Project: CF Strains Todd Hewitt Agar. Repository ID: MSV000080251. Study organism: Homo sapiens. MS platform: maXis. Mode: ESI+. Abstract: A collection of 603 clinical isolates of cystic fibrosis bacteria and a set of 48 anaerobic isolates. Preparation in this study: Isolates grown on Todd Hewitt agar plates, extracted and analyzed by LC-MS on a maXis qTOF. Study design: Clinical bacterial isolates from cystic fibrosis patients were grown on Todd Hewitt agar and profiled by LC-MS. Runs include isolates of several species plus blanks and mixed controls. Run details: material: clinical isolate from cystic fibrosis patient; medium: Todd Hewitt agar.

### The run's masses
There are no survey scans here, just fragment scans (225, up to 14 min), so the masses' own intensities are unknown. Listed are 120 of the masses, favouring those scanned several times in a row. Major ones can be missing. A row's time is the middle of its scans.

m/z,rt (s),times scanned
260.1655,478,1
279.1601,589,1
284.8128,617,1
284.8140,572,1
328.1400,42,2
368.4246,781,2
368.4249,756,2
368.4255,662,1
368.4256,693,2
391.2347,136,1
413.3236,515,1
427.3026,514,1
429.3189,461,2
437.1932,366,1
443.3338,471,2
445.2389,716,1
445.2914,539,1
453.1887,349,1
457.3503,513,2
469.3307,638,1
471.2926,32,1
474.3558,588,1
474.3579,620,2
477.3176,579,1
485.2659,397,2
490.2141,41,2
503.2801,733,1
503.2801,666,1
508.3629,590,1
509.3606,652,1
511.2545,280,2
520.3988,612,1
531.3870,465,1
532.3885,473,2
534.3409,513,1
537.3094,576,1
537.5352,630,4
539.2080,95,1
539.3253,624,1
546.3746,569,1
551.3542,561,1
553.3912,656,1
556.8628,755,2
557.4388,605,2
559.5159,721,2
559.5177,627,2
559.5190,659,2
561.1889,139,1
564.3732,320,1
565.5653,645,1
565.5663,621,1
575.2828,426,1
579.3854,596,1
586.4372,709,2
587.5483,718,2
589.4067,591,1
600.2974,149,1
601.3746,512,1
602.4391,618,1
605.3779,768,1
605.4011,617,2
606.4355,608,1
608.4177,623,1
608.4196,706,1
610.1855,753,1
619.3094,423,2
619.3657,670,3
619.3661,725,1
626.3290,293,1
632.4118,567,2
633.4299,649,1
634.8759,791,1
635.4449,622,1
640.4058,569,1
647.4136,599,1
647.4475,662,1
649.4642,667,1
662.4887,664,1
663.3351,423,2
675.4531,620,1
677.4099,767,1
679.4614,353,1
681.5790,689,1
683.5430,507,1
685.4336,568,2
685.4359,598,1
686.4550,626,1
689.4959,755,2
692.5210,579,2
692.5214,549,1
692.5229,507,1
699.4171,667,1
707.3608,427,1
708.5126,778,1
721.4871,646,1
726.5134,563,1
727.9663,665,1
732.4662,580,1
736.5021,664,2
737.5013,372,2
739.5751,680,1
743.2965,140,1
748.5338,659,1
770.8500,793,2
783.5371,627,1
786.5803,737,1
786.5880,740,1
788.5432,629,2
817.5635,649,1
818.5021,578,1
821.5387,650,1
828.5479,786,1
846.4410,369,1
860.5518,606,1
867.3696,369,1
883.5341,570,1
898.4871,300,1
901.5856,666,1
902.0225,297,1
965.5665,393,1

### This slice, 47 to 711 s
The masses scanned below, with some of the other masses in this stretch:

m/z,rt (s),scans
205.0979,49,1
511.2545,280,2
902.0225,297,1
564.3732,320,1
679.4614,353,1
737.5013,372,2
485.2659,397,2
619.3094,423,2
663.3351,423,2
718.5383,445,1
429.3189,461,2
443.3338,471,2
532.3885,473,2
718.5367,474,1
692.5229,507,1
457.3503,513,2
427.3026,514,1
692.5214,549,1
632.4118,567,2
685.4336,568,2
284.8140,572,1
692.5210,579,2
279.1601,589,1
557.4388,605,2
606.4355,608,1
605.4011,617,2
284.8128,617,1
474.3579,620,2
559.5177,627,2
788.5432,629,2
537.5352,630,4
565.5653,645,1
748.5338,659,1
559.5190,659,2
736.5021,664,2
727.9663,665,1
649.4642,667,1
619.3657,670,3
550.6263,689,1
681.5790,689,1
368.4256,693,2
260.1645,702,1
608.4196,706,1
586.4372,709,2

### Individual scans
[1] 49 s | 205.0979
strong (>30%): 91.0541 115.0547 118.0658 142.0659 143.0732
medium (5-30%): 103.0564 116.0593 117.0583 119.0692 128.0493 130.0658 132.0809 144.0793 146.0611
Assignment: Level 2: Tryptophan | C11H12N2O2 | [M+H]+ | NC(Cc1c[nH]c2ccccc12)C(=O)O. Class: Organoheterocyclic compounds / Indoles and derivatives.
Peaks: 91.0541 C7H7+; 115.0547 C9H7+; 118.0658 C8H8N+ (piece *c1c[nH]c2ccccc12); 128.0493 C9H6N+; 130.0658 C9H8N+ indolylmethyl (quinolinium); 132.0809 C9H10N+ (piece *Cc1c[nH]c2ccccc12); 142.0659 C10H8N+

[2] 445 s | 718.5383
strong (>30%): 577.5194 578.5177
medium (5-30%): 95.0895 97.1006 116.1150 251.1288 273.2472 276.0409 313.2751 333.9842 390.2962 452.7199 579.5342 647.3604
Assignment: PE 34:1, C39H76NO8P, [M+H]+; phosphatidylethanolamine by its class-specific fragments.
Peaks: 97.1006 C7H13+; 251.1288 C14H19O4+; 577.5194 C37H69O4+; 579.5342 C37H71O4+

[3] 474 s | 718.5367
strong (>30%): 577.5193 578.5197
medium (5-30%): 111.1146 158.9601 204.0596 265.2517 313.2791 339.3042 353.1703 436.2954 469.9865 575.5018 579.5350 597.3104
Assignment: PE 34:1, C39H76NO8P, [M+H]+; phosphatidylethanolamine by its class-specific fragments. Only the total of carbons and double bonds is known.
Peaks: 265.2517 C18H33O+; 339.3042 C25H39+; 353.1703 C15H30O7P+; 575.5018 C37H67O4+; 577.5193 C37H69O4+; 579.5350 C37H71O4+

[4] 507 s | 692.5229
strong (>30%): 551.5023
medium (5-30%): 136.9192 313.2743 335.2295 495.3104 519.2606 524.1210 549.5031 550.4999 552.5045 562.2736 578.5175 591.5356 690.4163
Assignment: PE 32:0, C37H74NO8P, [M+H]+; phosphatidylethanolamine by its class-specific fragments. Only the total of carbons and double bonds is known.
Peaks: 313.2743 C19H37O3+; 495.3104 C24H48O8P+; 551.5023 C35H67O4+

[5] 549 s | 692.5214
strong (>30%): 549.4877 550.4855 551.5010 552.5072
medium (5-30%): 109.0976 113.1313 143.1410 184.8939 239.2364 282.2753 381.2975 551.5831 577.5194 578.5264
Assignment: PE 32:0, C37H74NO8P, [M+H]+; phosphatidylethanolamine by its class-specific fragments.
Peaks: 113.1313 C8H17+; 239.2364 C16H31O+; 381.2975 C23H41O4+; 549.4877 C35H65O4+; 551.5010 C35H67O4+; 578.5264 C33H73NO4P+

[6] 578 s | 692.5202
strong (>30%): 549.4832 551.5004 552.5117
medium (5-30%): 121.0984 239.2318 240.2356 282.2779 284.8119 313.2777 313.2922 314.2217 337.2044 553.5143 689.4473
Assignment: Level 3: PE 32:0 | C37H74NO8P | [M+H]+.
Peaks: 282.2779 C18H36NO+; 549.4832 C35H65O4+; 551.5004 C35H67O4+; 553.5143 C35H69O4+

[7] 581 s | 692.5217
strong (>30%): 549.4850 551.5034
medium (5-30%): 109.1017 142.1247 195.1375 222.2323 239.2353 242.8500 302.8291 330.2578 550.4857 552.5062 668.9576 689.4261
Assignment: phosphatidylethanolamine; PE 32:0; C37H74NO8P; [M+H]+.
Peaks: 109.1017 C8H13+; 195.1375 C12H19O2+; 239.2353 C16H31O+; 549.4850 C35H65O4+; 551.5034 C35H67O4+

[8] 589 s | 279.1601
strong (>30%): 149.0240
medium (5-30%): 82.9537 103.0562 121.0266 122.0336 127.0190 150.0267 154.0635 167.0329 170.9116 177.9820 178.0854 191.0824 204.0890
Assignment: Ion C16H23O4+, likely [M+H]+ of C16H22O4; structure open. Likely class: Benzene and substituted derivatives.
Candidates for C16H22O4 [M+H]+, with the chance of each: 9% Diisobutyl phthalate, CC(C)COC(=O)c1ccccc1C(=O)OCC(C)C; 3% di-sec-butyl phthalate, CCC(C)OC(=O)c1ccccc1C(=O)OC(C)CC; 88% other
Peaks: 121.0266 C7H5O2+; 149.0240 C8H5O3+; 167.0329 C8H7O4+

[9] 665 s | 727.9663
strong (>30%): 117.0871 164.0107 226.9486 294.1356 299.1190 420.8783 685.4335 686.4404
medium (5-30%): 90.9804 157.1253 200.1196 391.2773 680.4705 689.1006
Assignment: Formula: undetermined. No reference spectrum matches.

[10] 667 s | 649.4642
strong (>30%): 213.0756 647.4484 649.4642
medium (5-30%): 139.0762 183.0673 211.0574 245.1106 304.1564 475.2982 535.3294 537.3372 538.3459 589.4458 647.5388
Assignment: Small ions: 139.0762 C8H11O2+. Formula: undetermined. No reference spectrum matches.

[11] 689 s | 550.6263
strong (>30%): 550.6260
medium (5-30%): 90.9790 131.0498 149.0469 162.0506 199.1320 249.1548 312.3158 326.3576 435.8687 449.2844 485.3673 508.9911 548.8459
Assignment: Best ion formula, uncertain: C38H80N+. A better scan would help confirm this. Much of the strong signal is not assigned to this ion.

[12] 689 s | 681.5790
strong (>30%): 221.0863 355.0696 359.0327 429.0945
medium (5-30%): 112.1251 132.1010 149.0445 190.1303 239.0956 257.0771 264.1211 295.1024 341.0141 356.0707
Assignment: Reads as siloxane background ion. A better scan would help confirm this.

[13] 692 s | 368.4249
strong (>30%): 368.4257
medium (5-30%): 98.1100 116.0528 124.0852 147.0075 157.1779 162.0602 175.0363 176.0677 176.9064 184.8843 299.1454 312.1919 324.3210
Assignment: Best ion formula, uncertain: C25H54N+.

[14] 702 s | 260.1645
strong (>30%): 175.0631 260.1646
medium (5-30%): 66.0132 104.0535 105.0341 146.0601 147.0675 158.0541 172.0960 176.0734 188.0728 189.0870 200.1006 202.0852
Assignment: [M+H]+ of C16H21NO2; best candidate, uncertain: 2-heptyl-3-hydroxy-4(1H)-Quinolone, CCCCCCCc1nc2ccccc2c(O)c1O. Likely class: Quinolines and derivatives.
Candidates for C16H21NO2 [M+H]+, with the chance of each: 52% 2-heptyl-3-hydroxy-4(1H)-Quinolone, CCCCCCCc1nc2ccccc2c(O)c1O; 48% other
Peaks: 105.0341 C7H5O+; 146.0601 C9H8NO+; 202.0852 C12H12NO2+; 260.1646 C16H22NO2+ (precursor)

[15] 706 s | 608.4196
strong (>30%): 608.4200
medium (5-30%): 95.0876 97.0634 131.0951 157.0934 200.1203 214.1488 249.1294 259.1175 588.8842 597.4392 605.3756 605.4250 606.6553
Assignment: Best ion formula, uncertain: C38H55N3NaO2+. This ion alone may not settle the call.

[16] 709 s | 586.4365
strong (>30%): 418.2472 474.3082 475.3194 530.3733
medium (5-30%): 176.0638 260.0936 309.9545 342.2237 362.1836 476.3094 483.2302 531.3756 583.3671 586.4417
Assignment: Best ion formula, uncertain: C38H56N3O2+.
Peaks: 362.1836 C22H24N3O2+; 418.2472 C26H32N3O2+; 474.3082 C30H40N3O2+; 530.3733 C34H48N3O2+; 586.4417 C38H56N3O2+ (precursor)

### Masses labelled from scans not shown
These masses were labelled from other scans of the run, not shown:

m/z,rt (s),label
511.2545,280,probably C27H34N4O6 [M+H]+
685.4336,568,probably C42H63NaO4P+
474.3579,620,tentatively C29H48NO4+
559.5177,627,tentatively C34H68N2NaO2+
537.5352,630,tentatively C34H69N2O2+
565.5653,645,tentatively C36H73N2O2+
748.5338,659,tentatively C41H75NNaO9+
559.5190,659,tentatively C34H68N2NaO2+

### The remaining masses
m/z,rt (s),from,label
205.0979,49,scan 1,"putatively Tryptophan, C11H12N2O2 [M+H]+"
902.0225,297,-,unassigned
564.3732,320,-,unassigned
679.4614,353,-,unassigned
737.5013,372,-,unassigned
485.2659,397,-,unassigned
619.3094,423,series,"likely an ethoxylated polymer, in a series 44.026 Da apart in neutral mass"
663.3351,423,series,"likely an ethoxylated polymer, in a series 44.026 Da apart in neutral mass"
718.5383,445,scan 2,"PE 34:1, C39H76NO8P [M+H]+"
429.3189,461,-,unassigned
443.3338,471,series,"likely an ethoxylated polymer, in a series 44.026 Da apart in neutral mass"
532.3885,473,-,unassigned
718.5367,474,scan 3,"PE 34:1, C39H76NO8P [M+H]+"
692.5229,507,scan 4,"PE 32:0, C37H74NO8P [M+H]+"
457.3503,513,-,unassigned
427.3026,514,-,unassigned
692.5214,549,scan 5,"PE 32:0, C37H74NO8P [M+H]+"
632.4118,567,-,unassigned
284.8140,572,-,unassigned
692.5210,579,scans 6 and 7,"PE 32:0, C37H74NO8P [M+H]+"
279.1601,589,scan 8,probably C16H22O4 [M+H]+
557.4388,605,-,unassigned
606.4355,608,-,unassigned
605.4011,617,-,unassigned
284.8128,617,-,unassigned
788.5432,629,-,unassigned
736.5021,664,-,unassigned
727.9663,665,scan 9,unassigned
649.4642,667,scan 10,unassigned
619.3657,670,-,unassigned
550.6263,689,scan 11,tentatively C38H80N+ (the spectrum may be mixed)
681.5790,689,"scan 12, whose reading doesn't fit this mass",unassigned
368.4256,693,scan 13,tentatively C25H54N+
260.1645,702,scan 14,"tentatively 2-heptyl-3-hydroxy-4(1H)-Quinolone, C16H21NO2 [M+H]+"
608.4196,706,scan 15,tentatively C38H55N3NaO2+
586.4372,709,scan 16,tentatively C38H56N3O2+